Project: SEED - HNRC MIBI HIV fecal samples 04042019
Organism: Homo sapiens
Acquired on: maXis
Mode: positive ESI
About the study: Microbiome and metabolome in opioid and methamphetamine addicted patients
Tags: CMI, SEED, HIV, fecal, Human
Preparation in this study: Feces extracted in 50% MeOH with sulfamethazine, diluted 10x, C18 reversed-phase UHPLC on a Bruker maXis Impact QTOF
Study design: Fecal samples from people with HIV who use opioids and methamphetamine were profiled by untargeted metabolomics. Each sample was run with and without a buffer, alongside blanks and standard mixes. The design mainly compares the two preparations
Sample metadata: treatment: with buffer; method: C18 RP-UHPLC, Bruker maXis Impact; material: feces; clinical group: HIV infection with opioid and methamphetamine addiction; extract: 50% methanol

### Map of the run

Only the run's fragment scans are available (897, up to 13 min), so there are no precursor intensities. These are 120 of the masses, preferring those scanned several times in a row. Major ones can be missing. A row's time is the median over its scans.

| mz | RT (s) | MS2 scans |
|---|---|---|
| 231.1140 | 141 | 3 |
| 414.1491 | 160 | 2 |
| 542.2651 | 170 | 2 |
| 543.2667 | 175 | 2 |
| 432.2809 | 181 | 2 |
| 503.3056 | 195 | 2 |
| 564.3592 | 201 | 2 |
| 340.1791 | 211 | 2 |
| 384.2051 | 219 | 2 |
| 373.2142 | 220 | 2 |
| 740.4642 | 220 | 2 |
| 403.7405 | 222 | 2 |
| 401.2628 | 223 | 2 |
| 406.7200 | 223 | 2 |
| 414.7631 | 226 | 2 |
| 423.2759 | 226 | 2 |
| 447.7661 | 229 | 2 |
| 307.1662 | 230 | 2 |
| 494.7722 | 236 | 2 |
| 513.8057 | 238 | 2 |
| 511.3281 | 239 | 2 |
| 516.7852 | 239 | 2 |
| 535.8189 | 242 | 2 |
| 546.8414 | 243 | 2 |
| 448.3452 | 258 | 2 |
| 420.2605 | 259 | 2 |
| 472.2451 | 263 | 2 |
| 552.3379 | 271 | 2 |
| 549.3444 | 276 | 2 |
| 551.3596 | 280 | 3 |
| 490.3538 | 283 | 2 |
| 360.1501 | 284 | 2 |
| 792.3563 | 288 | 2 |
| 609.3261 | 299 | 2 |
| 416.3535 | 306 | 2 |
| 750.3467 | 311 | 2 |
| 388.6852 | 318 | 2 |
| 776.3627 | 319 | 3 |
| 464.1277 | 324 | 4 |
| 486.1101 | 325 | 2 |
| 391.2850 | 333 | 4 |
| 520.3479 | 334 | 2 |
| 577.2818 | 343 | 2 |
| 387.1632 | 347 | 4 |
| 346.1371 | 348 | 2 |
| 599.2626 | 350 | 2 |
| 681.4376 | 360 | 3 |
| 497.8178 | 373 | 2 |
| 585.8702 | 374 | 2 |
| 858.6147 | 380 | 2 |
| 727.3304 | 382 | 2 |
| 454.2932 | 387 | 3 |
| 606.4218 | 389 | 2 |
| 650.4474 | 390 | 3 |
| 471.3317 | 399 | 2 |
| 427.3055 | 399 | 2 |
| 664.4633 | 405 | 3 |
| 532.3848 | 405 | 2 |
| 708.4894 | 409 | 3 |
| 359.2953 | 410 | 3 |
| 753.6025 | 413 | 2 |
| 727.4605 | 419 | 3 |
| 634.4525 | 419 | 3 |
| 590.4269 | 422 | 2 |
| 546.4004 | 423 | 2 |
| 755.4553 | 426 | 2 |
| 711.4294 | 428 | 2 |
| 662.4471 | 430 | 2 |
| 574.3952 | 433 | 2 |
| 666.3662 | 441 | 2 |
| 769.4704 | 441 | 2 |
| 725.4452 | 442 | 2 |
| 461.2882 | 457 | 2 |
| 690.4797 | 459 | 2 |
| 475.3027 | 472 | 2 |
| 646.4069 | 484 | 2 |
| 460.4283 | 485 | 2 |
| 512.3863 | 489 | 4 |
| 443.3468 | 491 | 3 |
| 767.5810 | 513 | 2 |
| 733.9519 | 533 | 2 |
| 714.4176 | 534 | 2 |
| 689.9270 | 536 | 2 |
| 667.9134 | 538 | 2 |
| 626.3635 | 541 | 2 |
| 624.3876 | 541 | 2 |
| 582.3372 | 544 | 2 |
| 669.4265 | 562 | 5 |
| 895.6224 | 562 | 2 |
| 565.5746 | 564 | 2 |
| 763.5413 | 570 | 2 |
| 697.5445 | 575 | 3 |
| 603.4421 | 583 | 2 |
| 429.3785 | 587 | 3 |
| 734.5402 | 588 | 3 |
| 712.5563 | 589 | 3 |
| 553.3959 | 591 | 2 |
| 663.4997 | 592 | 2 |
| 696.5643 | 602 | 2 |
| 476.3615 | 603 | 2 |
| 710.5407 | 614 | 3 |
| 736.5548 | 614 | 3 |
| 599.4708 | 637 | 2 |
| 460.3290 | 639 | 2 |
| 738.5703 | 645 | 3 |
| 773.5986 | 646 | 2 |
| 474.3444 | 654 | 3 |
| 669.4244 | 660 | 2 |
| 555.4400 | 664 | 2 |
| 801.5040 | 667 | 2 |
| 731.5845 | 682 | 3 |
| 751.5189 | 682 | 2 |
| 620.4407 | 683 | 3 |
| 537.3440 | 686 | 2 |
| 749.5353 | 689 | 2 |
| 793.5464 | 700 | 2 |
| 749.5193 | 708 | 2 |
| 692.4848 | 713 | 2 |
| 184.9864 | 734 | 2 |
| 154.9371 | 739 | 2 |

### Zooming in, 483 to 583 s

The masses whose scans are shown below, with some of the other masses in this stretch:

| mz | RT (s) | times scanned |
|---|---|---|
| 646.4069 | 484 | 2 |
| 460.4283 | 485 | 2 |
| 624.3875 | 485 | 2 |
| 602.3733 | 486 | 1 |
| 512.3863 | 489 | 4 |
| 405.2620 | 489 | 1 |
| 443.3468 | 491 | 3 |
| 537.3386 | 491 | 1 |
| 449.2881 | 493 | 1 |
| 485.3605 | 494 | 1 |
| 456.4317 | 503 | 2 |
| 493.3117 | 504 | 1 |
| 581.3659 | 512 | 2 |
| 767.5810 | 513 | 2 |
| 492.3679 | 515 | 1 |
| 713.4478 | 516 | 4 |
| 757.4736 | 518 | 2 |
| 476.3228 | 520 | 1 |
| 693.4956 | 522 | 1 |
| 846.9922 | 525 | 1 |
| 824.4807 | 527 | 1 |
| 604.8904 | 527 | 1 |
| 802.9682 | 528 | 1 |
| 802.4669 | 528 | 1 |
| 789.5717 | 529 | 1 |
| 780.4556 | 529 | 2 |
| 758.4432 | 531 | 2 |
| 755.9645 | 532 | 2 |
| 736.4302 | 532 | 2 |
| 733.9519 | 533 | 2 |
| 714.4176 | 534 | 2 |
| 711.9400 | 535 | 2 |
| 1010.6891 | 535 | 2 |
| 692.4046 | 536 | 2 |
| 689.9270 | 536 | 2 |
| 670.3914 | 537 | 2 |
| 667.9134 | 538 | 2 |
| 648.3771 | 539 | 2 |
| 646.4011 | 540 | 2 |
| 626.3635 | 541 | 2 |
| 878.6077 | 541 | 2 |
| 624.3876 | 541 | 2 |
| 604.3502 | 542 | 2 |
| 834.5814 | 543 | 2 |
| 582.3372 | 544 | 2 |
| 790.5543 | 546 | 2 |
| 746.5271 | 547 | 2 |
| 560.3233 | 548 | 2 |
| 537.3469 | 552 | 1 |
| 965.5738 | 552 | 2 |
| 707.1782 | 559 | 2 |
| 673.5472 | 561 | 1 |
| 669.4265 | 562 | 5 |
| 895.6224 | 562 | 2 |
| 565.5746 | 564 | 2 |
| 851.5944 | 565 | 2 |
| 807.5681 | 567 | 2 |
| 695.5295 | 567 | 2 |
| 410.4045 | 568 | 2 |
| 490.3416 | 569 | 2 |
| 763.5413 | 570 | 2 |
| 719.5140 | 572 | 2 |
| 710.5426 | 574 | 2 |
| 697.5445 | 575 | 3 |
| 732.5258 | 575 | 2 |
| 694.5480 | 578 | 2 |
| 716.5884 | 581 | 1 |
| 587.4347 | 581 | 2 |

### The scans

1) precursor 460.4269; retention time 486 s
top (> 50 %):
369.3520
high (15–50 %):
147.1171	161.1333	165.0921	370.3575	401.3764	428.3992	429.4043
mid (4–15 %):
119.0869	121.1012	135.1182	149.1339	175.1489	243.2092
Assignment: Small ions: 161.1333 C12H17+, 149.1339 C11H17+, 135.1182 C10H15+, 119.0869 C9H11+.

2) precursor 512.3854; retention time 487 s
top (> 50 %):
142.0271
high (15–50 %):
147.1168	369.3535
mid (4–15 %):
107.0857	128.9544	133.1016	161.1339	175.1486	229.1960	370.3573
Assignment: C29H55NO4P+; most likely C29H54NO4P as [M+H]+. No structure assigned. Estimated probability 0.78.
Possible structures for C29H54NO4P [M+H]+ (probability): CC(C)CCCC(C)C1CCC2C3CCC4CC(OP(=O)(O)OCCN)CCC4(C)C3CCC12C (in silico) 0.16; none of these 0.84
Assigned peaks: 107.0857 = C8H11+; 133.1016 = C10H13+; 142.0271 = C2H9NO4P+; 147.1168 = C11H15+; 161.1339 = C12H17+; 175.1486 = C13H19+; 229.1960 = C17H25+; 369.3535 = C27H45+

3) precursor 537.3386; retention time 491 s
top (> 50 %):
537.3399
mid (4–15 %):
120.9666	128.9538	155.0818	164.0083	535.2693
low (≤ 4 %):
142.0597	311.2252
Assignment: Likely siloxane background ion. A better scan would help confirm this. Estimated probability 0.88.

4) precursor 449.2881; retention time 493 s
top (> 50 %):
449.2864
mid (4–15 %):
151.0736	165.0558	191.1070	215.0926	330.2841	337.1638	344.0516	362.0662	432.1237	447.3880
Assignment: Ion formula probably C24H42NaO6+. Another ion of the same compound would help confirm this.

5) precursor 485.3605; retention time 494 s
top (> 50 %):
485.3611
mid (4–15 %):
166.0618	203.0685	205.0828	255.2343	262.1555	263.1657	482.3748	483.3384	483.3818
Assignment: Ion formula probably C29H50NaO4+. Another ion of the same compound would help confirm this.

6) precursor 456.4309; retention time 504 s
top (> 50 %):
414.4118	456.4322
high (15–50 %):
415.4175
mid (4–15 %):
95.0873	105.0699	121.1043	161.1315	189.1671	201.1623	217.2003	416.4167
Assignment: Small ions: 95.0873 C7H11+. Ranked ion formulas (unconfirmed): C30H54N3+ 0.50.

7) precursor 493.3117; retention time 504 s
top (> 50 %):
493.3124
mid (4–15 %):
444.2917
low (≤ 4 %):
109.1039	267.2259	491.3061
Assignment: Ion formula probably C26H46NaO7+. Another ion of the same compound would help confirm this.

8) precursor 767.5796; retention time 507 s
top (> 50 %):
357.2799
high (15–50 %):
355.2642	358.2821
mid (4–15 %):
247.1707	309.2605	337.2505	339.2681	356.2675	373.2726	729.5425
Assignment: C48H79O7+; most likely C48H78O7 as [M+H]+. No structure assigned. Estimated probability 0.87.
Possible structures for C48H78O7 [M+H]+ (probability): CC(CCC(=O)OC1CCC2(C)C(C1)CC(O)C1C2CCC2(C)C(C(C)CCC(=O)O)CCC12)C1CCC2C3C(O)CC4CC(O)CCC4(C)C3CCC12C 0.12; CC(CCC(=O)OC1CCC2(C)C(CCC3C2CC(O)C2(C)C(C(C)CCC(=O)O)CCC32)C1)C1CCC2C3CCC4CC(O)CCC4(C)C3CC(O)C12C 0.08; CC(CCC(=O)O)C1CCC2C3C(O)CC4CC(OC(=O)CCC(C)C5CCC6C7CCC8CC(O)CCC8(C)C7CC(O)C56C)CCC4(C)C3CCC12C 0.03; CC(CCC(=O)OC1CCC2(C)C(C1)CC(O)C1C2CCC2(C)C(C(C)CCC(=O)O)CCC12)C1CCC2C3CC(O)C4CC(O)CCC4(C)C3CCC12C 0.03; CC(CCC(=O)OC1CC2CC(O)CCC2(C)C2CCC3(C)C(C(C)CCC(=O)O)CCC3C12)C1CCC2C3C(O)CC4CC(O)CCC4(C)C3CCC12C 0.03; none of these 0.71
Assigned peaks: 247.1707 = C16H23O2+; 309.2605 = C23H33+; 339.2681 = C24H35O+; 355.2642 = C24H35O2+; 357.2799 = C24H37O2+

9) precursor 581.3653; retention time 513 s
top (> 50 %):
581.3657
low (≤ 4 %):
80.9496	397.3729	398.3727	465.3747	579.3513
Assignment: Ion formula probably C30H54NaO9+. Another ion of the same compound would help confirm this.

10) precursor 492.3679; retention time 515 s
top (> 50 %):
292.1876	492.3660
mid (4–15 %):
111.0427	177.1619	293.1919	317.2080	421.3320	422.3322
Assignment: Ion formula probably C27H51NNaO5+. A better scan would help confirm this.

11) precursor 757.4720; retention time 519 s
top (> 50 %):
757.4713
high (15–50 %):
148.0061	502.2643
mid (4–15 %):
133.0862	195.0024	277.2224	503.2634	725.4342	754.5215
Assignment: Ion formula probably C38H70NaO13+. Another ion of the same compound would help confirm this.

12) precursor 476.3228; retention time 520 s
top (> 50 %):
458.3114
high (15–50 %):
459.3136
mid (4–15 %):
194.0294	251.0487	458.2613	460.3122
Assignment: Ion formula probably C28H46NO3S+. Estimated probability 0.53.
Assigned peaks: 194.0294 = C9H8NO2S+; 458.3114 = C28H44NO2S+

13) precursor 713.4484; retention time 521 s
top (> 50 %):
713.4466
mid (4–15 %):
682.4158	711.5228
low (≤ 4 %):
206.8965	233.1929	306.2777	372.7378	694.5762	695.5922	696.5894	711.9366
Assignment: Ion formula probably C36H66NaO12+. Another ion of the same compound would help confirm this.

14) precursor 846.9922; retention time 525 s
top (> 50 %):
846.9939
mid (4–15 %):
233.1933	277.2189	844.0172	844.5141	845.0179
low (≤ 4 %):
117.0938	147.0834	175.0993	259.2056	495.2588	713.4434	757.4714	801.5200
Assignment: Unknown.

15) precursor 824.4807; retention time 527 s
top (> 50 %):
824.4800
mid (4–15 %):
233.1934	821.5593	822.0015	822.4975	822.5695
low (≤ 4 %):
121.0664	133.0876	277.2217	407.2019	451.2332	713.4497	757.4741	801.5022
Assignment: Small ions: 121.0664 C8H9O+.

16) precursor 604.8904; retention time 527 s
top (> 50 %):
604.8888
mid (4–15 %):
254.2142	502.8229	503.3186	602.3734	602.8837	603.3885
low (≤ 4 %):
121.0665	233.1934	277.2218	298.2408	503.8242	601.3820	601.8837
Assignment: Small ions: 121.0665 C8H9O+.

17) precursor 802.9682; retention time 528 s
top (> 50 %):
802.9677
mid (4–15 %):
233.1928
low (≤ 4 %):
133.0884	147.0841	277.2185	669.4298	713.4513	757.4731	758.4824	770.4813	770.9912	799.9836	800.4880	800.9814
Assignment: No confident match or formula.

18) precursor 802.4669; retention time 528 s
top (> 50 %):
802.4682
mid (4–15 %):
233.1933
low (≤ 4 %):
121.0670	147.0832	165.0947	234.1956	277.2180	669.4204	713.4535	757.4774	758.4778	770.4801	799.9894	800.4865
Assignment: Mass differences fit CO2 to 758.4778.

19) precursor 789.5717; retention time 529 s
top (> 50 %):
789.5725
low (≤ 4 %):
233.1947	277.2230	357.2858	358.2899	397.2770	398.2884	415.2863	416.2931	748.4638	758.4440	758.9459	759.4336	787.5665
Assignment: Ion formula probably C48H78NaO7+. A better scan would help confirm this.

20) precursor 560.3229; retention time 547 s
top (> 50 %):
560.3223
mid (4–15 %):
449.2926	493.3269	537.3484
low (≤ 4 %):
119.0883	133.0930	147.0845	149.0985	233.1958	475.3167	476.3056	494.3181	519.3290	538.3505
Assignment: Unknown.

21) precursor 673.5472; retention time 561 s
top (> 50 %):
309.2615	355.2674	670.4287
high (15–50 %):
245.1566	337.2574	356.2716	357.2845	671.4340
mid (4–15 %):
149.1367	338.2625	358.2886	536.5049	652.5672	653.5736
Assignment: [M+H]+ of C42H72O6; a weak lead is CCCCCCCCC=CCCCCCCCC(=O)OC1CCC2(C)C(C1)CC(O)C1C2CC(O)C2(C)C(C(C)CCC(=O)O)CCC12 or something close to it. A better scan would help confirm this. Estimated probability 0.65.
Assigned peaks: 245.1566 = C16H21O2+; 309.2615 = C23H33+; 337.2574 = C24H33O+; 355.2674 = C24H35O2+; 358.2886 = C24H38O2+•

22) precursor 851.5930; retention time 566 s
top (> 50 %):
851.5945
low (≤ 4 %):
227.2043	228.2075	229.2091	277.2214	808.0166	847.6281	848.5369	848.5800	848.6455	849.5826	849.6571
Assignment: Ion formula probably C46H84NaO12+. Another ion of the same compound would help confirm this.

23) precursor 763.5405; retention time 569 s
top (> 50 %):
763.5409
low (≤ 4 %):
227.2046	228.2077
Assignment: Ion formula probably C42H76NaO10+. Another ion of the same compound would help confirm this.

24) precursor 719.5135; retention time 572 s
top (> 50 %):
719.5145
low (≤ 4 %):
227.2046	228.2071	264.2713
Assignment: Ion formula probably C40H72NaO9+. Another ion of the same compound would help confirm this.

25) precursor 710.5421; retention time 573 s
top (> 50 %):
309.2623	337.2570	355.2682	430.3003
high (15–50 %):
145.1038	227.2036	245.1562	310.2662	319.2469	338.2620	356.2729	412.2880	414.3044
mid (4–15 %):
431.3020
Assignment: C44H72NO6+; most likely C44H71NO6 as [M+H]+. No structure assigned. A better scan would help confirm this. Estimated probability 0.76.
Possible structures for C44H71NO6 [M+H]+ (probability): CCCCCC=CCC=CCCCCCCCC(=O)OC1CCC2(C)C(CCC3C2CC(=O)C2(C)C(C(C)CCC(=O)NCC(=O)O)CCC32)C1 (in silico) 0.15; none of these 0.85
Assigned peaks: 227.2036 = C14H27O2+; 245.1562 = C16H21O2+; 337.2570 = C24H33O+; 355.2682 = C24H35O2+; 412.2880 = C26H38NO3+; 414.3044 = C26H40NO3+; 430.3003 = C26H40NO4+

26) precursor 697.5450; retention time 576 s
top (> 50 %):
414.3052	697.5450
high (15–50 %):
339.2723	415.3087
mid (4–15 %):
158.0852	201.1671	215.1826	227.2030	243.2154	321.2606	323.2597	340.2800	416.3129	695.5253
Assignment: Ion formula probably C42H74NaO6+. A better scan would help confirm this.

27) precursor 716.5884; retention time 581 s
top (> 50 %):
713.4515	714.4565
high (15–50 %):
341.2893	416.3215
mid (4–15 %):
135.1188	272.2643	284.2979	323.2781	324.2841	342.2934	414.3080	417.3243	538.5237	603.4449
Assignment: Ion formula probably C44H78NO6+. A better scan would help confirm this. Much of the strong signal is not assigned to this ion.

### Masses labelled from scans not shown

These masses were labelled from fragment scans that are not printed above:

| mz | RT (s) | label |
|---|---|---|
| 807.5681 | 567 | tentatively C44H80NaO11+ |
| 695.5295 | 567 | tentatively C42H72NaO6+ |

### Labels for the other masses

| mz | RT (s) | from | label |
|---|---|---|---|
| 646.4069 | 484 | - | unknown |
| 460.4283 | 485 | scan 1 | unknown |
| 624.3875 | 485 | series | probably an ethoxylated polymer, one of a series 44.026 Da apart in neutral mass |
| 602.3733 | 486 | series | probably an ethoxylated polymer, one of a series 44.026 Da apart in neutral mass |
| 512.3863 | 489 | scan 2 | probably C29H54NO4P [M+H]+ |
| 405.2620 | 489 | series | probably an ethoxylated polymer, one of a series 44.026 Da apart in neutral mass |
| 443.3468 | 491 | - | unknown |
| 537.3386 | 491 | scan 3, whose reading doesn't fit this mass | probably an ethoxylated polymer, one of a series 44.026 Da apart in neutral mass |
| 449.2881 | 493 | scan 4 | tentatively C24H42NaO6+, in a PEG-type series, so probably a contaminant |
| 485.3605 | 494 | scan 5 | tentatively C29H50NaO4+ |
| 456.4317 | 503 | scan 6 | unknown |
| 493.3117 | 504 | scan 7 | tentatively C26H46NaO7+, in a PEG-type series, so probably a contaminant |
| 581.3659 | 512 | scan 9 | tentatively C30H54NaO9+, in a PEG-type series, so probably a contaminant |
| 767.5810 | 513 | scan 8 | probably C48H78O7 [M+H]+ |
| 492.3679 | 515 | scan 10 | tentatively C27H51NNaO5+ |
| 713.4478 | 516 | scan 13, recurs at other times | tentatively C36H66NaO12+ (perhaps background, or a peak's tail) |
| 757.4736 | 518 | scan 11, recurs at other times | tentatively C38H70NaO13+ (perhaps background, or a peak's tail) |
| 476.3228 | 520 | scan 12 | tentatively C28H46NO3S+ |
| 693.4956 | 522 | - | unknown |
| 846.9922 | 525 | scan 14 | unknown |
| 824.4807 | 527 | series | probably an ethoxylated polymer, one of a series 44.026 Da apart in neutral mass |
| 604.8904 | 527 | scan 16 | unknown |
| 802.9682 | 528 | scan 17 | unknown |
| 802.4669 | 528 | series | probably an ethoxylated polymer, one of a series 44.026 Da apart in neutral mass |
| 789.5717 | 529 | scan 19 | tentatively C48H78NaO7+ |
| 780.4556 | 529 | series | probably an ethoxylated polymer, one of a series 44.026 Da apart in neutral mass |
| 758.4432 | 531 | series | probably an ethoxylated polymer, one of a series 44.026 Da apart in neutral mass |
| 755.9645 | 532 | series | probably an ethoxylated polymer, one of a series 44.026 Da apart in neutral mass |
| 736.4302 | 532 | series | probably an ethoxylated polymer, one of a series 44.026 Da apart in neutral mass |
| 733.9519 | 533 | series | probably an ethoxylated polymer, one of a series 44.026 Da apart in neutral mass |
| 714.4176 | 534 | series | probably an ethoxylated polymer, one of a series 44.026 Da apart in neutral mass |
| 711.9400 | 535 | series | probably an ethoxylated polymer, one of a series 44.026 Da apart in neutral mass |
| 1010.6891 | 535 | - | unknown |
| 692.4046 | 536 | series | probably an ethoxylated polymer, one of a series 44.026 Da apart in neutral mass |
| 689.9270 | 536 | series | probably an ethoxylated polymer, one of a series 44.026 Da apart in neutral mass |
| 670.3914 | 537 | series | probably an ethoxylated polymer, one of a series 44.026 Da apart in neutral mass |
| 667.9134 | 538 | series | probably an ethoxylated polymer, one of a series 44.026 Da apart in neutral mass |
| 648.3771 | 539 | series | probably an ethoxylated polymer, one of a series 44.026 Da apart in neutral mass |
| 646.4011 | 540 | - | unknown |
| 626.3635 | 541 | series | probably an ethoxylated polymer, one of a series 44.026 Da apart in neutral mass |
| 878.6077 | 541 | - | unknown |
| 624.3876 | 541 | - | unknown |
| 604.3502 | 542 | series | probably an ethoxylated polymer, one of a series 44.026 Da apart in neutral mass |
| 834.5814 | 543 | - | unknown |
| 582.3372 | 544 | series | probably an ethoxylated polymer, one of a series 44.026 Da apart in neutral mass |
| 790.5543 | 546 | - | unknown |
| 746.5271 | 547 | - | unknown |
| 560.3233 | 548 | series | probably an ethoxylated polymer, one of a series 44.026 Da apart in neutral mass |
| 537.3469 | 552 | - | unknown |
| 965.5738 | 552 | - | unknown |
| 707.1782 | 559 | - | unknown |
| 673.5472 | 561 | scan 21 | tentatively CCCCCCCCC=CCCCCCCCC(=O)OC1CCC2(C)C(C1)CC(O)C1C2CC(O)C2(C)C(C(C)CCC(=O)O)CCC12 or an isomer, C42H72O6 [M+H]+ |
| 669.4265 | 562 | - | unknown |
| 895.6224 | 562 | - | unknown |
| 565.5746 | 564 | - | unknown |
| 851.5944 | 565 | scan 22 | tentatively C46H84NaO12+ |
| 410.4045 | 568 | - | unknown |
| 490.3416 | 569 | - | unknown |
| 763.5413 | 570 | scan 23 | tentatively C42H76NaO10+ |
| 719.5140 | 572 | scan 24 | tentatively C40H72NaO9+ |
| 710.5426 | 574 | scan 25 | probably C44H71NO6 [M+H]+ |
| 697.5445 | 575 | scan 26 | tentatively C42H74NaO6+ |
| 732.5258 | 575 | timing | probably [M+Na]+ of the molecule that gives 710.5426 (C44H71NO6) |
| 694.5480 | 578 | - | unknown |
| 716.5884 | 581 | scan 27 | tentatively C44H78NO6+ (the spectrum may be mixed) |
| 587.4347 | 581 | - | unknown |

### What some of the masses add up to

- At 574 s, 2 masses probably come from one molecule, C44H71NO6: 710.5426 [M+H]+ and 732.5258 [M+Na]+.